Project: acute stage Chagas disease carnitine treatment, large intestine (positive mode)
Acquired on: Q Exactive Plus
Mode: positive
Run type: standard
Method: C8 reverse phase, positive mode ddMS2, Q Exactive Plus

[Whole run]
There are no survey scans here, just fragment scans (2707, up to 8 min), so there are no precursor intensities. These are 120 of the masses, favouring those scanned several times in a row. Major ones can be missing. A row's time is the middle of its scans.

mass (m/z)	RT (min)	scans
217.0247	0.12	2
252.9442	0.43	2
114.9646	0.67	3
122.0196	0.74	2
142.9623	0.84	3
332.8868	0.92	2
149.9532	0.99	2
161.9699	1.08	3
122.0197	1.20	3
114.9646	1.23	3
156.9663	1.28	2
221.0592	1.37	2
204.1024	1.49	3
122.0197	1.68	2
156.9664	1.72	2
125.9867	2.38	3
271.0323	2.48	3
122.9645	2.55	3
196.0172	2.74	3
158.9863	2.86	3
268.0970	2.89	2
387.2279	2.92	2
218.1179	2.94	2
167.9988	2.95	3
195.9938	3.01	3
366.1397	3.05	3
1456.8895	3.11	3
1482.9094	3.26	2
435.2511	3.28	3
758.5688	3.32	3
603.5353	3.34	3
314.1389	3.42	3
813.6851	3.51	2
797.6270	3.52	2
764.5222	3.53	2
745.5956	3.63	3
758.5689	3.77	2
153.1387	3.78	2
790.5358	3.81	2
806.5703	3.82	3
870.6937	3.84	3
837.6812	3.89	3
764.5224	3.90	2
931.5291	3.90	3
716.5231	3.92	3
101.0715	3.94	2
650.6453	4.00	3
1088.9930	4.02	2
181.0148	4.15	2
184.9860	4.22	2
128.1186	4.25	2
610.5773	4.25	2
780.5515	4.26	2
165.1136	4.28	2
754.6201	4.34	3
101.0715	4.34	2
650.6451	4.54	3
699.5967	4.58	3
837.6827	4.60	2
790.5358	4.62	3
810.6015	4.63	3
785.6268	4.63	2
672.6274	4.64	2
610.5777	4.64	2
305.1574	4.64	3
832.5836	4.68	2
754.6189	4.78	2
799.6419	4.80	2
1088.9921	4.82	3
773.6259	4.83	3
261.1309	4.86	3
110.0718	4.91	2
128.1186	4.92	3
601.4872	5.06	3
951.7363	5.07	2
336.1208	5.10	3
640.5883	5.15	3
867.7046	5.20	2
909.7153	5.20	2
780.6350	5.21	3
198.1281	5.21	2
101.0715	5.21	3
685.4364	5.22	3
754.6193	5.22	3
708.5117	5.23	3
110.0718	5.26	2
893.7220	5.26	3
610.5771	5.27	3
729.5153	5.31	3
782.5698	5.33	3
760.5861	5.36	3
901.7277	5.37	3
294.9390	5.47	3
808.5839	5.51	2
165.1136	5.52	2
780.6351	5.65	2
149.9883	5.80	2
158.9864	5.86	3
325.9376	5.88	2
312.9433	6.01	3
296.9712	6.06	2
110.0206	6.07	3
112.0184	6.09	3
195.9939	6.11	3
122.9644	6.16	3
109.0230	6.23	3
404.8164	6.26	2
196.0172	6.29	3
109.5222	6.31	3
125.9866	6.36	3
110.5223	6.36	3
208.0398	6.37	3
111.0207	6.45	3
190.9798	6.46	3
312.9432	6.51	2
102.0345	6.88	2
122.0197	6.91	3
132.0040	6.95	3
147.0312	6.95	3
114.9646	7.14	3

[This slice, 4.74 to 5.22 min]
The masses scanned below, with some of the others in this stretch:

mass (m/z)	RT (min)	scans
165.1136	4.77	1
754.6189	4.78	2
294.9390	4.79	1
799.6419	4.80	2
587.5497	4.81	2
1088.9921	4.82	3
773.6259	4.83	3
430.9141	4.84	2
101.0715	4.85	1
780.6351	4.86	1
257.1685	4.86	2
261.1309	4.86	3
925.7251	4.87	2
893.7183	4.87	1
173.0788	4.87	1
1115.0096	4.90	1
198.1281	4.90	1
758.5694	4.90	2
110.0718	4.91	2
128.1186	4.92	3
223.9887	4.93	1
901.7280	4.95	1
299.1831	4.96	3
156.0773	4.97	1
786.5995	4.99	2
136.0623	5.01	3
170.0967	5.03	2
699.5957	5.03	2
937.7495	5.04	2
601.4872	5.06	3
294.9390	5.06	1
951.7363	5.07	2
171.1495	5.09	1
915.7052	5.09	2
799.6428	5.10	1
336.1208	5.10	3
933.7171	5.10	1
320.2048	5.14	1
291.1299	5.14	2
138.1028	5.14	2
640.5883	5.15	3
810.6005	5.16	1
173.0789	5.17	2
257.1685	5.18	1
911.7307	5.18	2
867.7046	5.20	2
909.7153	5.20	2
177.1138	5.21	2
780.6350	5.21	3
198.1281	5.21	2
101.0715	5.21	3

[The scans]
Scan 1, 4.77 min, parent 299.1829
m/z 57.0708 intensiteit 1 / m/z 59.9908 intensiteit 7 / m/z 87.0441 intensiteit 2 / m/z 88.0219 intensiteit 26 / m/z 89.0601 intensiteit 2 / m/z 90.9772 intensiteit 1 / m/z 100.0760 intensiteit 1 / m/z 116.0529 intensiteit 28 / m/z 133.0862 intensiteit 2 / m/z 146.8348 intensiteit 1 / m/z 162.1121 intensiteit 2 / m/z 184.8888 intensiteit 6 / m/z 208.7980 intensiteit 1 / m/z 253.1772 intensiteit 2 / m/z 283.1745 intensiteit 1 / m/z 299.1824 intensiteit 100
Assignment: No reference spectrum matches. Formula: undetermined. Low-mass fragments fit 133.0862 C6H13O3+, 89.0601 C4H9O2+, 87.0441 C4H7O2+.

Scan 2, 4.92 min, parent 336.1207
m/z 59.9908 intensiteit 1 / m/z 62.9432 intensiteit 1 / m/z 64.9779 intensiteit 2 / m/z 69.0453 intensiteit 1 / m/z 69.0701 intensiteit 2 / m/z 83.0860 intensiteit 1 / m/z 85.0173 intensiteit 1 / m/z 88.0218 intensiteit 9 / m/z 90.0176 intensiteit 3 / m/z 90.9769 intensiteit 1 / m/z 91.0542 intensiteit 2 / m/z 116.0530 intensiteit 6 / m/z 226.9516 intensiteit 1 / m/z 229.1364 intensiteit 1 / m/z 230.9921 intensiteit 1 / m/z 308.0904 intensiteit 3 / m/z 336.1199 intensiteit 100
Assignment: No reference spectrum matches. Formula: undetermined. Neutral losses: C2H4 to 308.0904. Low-mass fragments fit 91.0542 C7H7+, 83.0860 C6H11+, 69.0701 C5H9+, 69.0453 C3H5N2+. Often a marker: 91.0542 (benzyl or tropylium); isomers are possible.

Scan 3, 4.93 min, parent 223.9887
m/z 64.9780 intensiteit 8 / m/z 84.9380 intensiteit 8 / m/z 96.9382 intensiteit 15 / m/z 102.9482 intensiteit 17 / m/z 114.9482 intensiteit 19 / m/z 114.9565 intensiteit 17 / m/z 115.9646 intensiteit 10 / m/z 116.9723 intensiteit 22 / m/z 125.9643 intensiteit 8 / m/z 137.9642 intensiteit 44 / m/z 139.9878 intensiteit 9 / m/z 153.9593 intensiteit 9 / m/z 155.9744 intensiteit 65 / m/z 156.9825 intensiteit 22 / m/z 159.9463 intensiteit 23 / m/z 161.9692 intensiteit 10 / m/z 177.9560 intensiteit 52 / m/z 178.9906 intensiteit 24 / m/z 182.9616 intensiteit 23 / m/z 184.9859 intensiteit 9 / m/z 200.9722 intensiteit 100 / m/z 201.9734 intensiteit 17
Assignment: Reads as inorganic or metal-containing ion.

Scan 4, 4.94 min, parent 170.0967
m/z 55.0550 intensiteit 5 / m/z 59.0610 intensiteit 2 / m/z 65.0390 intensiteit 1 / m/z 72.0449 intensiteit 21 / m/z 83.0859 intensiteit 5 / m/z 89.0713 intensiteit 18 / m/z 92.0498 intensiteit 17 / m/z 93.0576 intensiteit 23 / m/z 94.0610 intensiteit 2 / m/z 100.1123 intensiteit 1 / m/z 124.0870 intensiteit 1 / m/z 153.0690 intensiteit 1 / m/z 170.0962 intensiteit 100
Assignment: Composition C12H12N+; not identified further.

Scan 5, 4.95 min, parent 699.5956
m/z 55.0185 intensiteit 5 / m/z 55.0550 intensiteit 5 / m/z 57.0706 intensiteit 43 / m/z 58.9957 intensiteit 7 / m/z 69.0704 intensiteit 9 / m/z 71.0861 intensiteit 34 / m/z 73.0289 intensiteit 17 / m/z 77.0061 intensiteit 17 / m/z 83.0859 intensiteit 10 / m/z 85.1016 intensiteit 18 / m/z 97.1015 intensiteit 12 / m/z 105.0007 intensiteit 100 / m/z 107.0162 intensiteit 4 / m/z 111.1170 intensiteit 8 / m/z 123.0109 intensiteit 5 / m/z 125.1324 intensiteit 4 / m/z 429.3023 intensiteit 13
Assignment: C42H83O5S+; most likely C42H82O5S as [M+H]+. No structure assigned.
Chance of each structure for C42H82O5S [M+H]+: octadecyl 3-(3-octadecoxy-3-oxopropyl)sulfinylpropanoate, CCCCCCCCCCCCCCCCCCOC(=O)CCS(=O)CCC(=O)OCCCCCCCCCCCCCCCCCC 14% | other 86%
Peaks: 125.1324 C9H17+ | 123.0109 C3H7O3S+ | 111.1170 C8H15+ | 107.0162 C3H7O2S+ | 105.0007 C3H5O2S+ | 97.1015 C7H13+ | 85.1016 C6H13+ | 83.0859 C6H11+ | 77.0061 C2H5OS+ | 73.0289 C3H5O2+ | 71.0861 C5H11+ | 69.0704 C5H9+ | 58.9957 C2H3S+ | 57.0706 C4H9+ | 55.0550 C4H7+ | 55.0185 C3H3O+

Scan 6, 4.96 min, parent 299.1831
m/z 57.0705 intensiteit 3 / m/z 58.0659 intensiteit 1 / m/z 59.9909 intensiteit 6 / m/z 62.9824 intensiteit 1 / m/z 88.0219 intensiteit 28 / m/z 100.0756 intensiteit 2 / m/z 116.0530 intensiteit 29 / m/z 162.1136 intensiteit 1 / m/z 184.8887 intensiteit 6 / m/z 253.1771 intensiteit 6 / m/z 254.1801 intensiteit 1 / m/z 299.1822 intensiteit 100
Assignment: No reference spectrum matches. Formula: undetermined. Neutral losses: CH2O2 to 253.1771. Low-mass fragments fit 100.0756 C5H10NO+, 57.0705 C4H9+.

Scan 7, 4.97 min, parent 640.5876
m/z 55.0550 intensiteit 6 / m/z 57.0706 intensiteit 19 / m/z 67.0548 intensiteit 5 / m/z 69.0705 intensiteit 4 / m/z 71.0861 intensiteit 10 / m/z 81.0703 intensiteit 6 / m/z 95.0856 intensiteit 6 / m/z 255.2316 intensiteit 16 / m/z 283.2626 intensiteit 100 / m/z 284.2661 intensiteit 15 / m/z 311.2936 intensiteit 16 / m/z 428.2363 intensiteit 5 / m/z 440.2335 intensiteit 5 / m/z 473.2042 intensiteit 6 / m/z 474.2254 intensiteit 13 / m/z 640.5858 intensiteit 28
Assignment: Composition C39H78NO5+; not identified further.

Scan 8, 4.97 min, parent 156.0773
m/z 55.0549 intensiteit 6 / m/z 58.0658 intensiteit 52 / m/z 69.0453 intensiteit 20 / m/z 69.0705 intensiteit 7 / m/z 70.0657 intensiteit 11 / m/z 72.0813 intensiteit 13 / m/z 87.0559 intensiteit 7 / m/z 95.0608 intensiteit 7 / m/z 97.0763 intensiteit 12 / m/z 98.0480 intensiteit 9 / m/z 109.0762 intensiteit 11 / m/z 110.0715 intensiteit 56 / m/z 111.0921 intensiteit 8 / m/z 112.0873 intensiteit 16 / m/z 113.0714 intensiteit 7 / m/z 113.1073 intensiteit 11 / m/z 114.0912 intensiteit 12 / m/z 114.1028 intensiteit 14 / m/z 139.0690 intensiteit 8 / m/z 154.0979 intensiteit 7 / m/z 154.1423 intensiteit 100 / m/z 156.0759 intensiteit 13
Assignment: Tentative composition C6H10N3O2+. A better scan would help confirm this.
Chance of each structure for C6H9N3O2 [M+H]+: histidine, NC(Cc1c[nH]cn1)C(=O)O 35% | other 65%
Peaks: 156.0759 C6H10N3O2+ (precursor) | 113.0714 C5H9N2O+ loss of HNCO | 112.0873 C5H10N3+ loss of CO2 | 110.0715 C5H8N3+ loss of CH2O2 | 97.0763 C5H9N2+ loss of CHNO2 | 95.0608 C5H7N2+ loss of CH3NO2 | 87.0559 C3H7N2O+ loss of C3H3NO | 72.0813 C4H10N+ loss of C2N2O2 | 70.0657 C4H8N+ loss of C2H2N2O2 | 69.0705 C5H9+ loss of CHN3O2 | 69.0453 C3H5N2+ loss of C3H5NO2 | 58.0658 C3H8N+ loss of C3H2N2O2 | 55.0549 C4H7+

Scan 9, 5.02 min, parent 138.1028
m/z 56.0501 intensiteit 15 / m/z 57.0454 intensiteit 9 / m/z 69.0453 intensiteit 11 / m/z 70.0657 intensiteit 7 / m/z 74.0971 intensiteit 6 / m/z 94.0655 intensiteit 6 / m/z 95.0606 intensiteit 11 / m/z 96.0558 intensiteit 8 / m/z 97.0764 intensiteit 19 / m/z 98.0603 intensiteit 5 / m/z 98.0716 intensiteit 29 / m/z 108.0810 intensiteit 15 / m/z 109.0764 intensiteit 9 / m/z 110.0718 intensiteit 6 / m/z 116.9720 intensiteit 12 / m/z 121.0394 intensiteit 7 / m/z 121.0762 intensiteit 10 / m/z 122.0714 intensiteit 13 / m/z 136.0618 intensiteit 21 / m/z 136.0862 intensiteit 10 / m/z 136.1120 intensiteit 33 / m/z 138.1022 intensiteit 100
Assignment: Composition C7H12N3+; not identified further.
Peaks: 138.1022 C7H12N3+ (precursor) | 122.0714 C6H8N3+ loss of CH4 | 121.0762 C7H9N2+ loss of NH3 | 110.0718 C5H8N3+ loss of C2H4 | 109.0764 C6H9N2+ loss of CH3N | 98.0716 C4H8N3+ loss of C3H4 | 97.0764 C5H9N2+ loss of C2H3N | 96.0558 C4H6N3+ loss of C3H6 | 95.0606 C5H7N2+ loss of C2H5N | 94.0655 C6H8N+ loss of CH4N2 | 70.0657 C4H8N+ loss of C3H4N2 | 69.0453 C3H5N2+ loss of C4H7N | 57.0454 C2H5N2+ loss of C5H7N | 56.0501 C3H6N+ loss of C4H6N2

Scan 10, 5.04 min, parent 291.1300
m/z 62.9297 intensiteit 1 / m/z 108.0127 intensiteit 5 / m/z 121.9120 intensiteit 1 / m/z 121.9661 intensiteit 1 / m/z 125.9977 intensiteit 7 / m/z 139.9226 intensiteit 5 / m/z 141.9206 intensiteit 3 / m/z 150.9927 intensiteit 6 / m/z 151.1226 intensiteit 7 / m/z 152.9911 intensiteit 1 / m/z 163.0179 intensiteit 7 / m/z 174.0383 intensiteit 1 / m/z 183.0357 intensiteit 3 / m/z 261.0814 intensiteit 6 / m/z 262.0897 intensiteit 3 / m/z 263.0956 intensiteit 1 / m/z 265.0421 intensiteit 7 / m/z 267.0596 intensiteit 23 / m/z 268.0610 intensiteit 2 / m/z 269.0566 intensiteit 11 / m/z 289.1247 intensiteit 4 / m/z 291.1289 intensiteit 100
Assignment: Composition C20H20P+; not identified further.

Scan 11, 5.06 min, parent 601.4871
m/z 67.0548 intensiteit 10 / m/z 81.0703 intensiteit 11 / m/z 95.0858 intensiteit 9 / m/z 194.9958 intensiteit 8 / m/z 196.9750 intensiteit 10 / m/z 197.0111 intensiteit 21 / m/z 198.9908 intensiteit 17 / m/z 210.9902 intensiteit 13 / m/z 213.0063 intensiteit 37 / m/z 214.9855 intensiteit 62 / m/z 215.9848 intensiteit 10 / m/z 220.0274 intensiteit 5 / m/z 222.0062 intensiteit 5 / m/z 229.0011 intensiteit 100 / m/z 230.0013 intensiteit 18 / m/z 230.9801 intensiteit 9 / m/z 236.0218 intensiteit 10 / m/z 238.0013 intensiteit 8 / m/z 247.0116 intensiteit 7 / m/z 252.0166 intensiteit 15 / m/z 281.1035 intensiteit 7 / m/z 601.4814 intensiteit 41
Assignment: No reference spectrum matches. Formula: undetermined. Low-mass fragments fit 95.0858 C7H11+, 81.0703 C6H9+, 67.0548 C5H7+.

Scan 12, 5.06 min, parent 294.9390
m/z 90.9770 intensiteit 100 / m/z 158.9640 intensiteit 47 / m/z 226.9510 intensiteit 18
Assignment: Reads as salt cluster ion.

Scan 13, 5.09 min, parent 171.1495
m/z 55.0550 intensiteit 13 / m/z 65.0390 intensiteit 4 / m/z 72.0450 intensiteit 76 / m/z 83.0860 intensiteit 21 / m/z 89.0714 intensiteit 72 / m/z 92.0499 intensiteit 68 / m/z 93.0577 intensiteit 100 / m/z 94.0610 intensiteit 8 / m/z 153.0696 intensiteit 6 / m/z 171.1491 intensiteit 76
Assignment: C9H19N2O+; most likely C9H18N2O as [M+H]+. No structure assigned.
Chance of each structure for C9H18N2O [M+H]+: 3-Cyclohexyl-1,1-dimethylurea, CN(C)C(=O)NC1CCCCC1 32% | other 68%
Peaks: 171.1491 C9H19N2O+ (precursor) | 93.0577 C6H7N+• | 92.0499 C6H6N+ | 89.0714 C3H9N2O+ loss of C6H10 | 83.0860 C6H11+ loss of C3H8N2O | 72.0450 C3H6NO+ loss of C6H13N | 65.0390 C5H5+ | 55.0550 C4H7+

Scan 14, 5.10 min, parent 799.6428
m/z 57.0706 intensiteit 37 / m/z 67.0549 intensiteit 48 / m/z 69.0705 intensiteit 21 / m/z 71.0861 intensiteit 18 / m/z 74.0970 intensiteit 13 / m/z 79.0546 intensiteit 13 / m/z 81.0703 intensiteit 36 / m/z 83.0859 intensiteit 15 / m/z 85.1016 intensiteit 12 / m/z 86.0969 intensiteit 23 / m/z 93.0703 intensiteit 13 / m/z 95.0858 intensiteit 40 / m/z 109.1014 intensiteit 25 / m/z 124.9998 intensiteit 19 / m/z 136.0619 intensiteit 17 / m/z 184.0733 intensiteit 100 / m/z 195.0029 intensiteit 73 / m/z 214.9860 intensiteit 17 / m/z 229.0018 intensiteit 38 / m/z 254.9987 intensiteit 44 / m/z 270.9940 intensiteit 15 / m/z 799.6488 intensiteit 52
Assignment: Tentative composition C46H89NO7P+. The selected precursor is its M+1 isotope peak.

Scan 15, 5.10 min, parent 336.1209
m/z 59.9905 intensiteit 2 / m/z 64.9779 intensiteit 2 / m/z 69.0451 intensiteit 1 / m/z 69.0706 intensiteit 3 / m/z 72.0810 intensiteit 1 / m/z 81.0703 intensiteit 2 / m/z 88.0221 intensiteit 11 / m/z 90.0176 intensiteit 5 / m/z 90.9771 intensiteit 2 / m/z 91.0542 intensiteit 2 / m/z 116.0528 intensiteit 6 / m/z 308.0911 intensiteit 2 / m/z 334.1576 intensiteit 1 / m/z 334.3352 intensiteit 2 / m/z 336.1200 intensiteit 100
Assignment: Tentative composition C18H19NNaO4+. This ion alone may not settle the call.

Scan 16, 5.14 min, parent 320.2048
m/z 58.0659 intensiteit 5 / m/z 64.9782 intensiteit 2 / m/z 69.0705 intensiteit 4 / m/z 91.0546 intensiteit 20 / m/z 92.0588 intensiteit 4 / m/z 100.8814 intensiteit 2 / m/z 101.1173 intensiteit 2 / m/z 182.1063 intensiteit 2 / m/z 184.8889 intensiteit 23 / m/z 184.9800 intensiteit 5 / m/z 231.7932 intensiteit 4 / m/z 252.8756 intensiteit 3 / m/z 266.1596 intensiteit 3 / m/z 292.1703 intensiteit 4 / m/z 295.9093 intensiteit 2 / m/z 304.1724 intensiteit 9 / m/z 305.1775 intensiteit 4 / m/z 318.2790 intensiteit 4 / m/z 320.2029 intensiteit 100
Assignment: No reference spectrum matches. Formula: undetermined. Low-mass fragments fit 91.0546 C7H7+, 69.0705 C5H9+. Often a marker: 91.0546 (benzyl or tropylium); isomers are possible.

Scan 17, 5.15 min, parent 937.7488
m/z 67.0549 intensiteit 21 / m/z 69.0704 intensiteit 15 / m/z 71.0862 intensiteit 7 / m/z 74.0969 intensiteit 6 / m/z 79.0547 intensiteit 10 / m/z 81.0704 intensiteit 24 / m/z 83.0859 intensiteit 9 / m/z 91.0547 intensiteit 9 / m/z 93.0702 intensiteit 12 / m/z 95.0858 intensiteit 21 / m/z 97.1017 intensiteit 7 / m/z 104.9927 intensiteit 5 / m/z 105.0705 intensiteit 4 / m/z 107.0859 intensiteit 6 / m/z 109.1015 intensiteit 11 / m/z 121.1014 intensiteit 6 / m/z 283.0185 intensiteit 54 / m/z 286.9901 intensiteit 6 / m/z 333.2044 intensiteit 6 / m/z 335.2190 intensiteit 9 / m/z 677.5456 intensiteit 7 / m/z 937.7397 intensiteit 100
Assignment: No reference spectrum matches. Formula: undetermined. Low-mass fragments fit 121.1014 C9H13+, 109.1015 C8H13+, 107.0859 C8H11+, 105.0705 C8H9+, 97.1017 C7H13+, 95.0858 C7H11+, 93.0702 C7H9+, 91.0547 C7H7+, 83.0859 C6H11+, 81.0704 C6H9+, 79.0547 C6H7+, 74.0969 C4H12N+, 71.0862 C5H11+, 69.0704 C5H9+, 67.0549 C5H7+. Often a marker: 91.0547 (benzyl or tropylium); isomers are possible.

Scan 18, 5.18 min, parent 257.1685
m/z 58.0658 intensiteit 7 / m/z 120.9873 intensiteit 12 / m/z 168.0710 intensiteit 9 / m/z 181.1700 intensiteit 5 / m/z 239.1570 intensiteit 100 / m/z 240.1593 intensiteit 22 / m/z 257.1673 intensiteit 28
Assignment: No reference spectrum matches. Formula: undetermined. Neutral losses: H2O to 239.1570. Low-mass fragments fit 58.0658 C3H8N+.

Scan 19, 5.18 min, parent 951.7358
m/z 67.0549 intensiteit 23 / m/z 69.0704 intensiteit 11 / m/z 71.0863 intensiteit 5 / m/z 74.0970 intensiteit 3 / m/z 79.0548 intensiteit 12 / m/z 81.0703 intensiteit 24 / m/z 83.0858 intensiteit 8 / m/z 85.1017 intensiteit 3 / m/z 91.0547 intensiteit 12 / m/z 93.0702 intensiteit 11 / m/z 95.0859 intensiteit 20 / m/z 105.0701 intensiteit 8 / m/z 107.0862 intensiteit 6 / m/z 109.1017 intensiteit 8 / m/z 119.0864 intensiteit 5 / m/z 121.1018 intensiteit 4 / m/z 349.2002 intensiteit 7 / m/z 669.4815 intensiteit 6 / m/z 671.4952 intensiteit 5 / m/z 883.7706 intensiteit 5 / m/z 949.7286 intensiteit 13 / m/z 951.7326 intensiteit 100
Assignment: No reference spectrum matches. Formula: undetermined. Low-mass fragments fit 121.1018 C9H13+, 109.1017 C8H13+, 107.0862 C8H11+, 105.0701 C8H9+, 95.0859 C7H11+, 93.0702 C7H9+, 91.0547 C7H7+, 85.1017 C6H13+, 83.0858 C6H11+, 81.0703 C6H9+, 79.0548 C6H7+, 74.0970 C4H12N+, 69.0704 C5H9+, 67.0549 C5H7+. Often a marker: 91.0547 (benzyl or tropylium); isomers are possible.

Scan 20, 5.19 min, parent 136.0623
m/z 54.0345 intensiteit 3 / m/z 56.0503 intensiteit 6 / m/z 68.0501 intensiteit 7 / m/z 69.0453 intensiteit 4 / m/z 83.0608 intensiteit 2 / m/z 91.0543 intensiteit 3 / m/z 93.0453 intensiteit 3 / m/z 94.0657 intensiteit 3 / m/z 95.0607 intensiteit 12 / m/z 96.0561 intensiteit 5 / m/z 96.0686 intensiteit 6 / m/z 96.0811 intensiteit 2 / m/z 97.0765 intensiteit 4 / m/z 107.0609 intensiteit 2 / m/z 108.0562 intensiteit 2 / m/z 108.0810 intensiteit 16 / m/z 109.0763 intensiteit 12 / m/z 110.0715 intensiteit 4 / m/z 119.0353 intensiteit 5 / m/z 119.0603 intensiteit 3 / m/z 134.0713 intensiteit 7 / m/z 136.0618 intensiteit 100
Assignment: Composition C5H6N5+; not identified further.

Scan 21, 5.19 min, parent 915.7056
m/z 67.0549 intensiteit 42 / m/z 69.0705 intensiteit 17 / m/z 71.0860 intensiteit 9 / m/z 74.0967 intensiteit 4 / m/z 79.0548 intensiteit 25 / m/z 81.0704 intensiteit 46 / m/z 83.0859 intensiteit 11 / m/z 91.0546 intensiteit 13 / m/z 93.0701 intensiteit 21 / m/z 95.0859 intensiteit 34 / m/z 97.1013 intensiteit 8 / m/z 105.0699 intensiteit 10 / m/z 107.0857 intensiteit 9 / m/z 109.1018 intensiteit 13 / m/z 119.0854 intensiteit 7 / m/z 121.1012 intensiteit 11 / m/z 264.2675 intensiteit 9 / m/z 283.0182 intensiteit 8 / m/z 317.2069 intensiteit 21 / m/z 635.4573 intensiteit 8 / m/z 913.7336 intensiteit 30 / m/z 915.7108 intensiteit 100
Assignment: C57H96NaO7+; most likely C57H96O7 as [M+Na]+. No structure assigned.
Peaks: 915.7108 C57H96NaO7+ (precursor) | 121.1012 C9H13+ | 119.0854 C9H11+ | 109.1018 C8H13+ | 107.0857 C8H11+ | 105.0699 C8H9+ | 97.1013 C7H13+ | 95.0859 C7H11+ | 93.0701 C7H9+ | 91.0546 C7H7+ | 83.0859 C6H11+ | 81.0704 C6H9+ | 79.0548 C6H7+ | 71.0860 C5H11+ | 69.0705 C5H9+ | 67.0549 C5H7+

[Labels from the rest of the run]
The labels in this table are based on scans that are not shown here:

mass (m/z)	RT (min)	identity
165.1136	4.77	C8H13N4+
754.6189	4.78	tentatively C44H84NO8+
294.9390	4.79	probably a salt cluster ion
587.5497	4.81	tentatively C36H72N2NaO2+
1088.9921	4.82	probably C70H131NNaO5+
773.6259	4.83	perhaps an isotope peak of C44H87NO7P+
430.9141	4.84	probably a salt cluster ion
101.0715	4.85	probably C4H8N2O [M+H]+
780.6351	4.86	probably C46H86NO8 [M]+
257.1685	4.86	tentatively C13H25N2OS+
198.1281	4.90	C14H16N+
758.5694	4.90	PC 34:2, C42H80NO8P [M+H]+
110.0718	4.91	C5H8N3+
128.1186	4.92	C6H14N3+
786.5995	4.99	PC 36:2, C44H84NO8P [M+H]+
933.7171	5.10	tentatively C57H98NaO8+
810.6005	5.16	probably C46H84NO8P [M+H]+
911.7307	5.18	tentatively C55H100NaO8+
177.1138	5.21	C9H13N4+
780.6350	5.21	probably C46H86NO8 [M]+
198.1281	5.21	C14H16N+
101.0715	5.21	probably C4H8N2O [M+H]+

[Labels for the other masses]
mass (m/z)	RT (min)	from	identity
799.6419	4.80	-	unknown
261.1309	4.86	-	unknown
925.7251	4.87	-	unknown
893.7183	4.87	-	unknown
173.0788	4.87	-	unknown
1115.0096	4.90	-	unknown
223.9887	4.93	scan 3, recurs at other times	probably an inorganic or metal-containing ion (perhaps background, or a peak's tail)
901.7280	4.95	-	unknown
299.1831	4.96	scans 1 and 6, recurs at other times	unknown (perhaps background, or a peak's tail)
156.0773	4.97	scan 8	tentatively C6H10N3O2+
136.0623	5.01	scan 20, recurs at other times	probably C5H6N5+ (perhaps background, or a peak's tail)
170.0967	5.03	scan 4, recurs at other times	probably C12H12N+ (perhaps background, or a peak's tail)
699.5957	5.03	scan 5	probably C42H82O5S [M+H]+
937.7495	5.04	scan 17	unknown
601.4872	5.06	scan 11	unknown
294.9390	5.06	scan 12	probably a salt cluster ion
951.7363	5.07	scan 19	unknown
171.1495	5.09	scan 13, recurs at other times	probably C9H18N2O [M+H]+ (perhaps background, or a peak's tail)
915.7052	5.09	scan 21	probably C57H96O7 [M+Na]+
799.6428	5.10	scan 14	perhaps an isotope peak of C46H89NO7P+
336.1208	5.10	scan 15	tentatively C18H19NNaO4+
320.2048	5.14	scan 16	unknown
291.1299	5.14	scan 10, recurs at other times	probably C20H20P+ (perhaps background, or a peak's tail)
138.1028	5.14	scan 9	C7H12N3+
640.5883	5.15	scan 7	probably C39H78NO5+
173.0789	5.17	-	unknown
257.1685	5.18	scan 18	unknown
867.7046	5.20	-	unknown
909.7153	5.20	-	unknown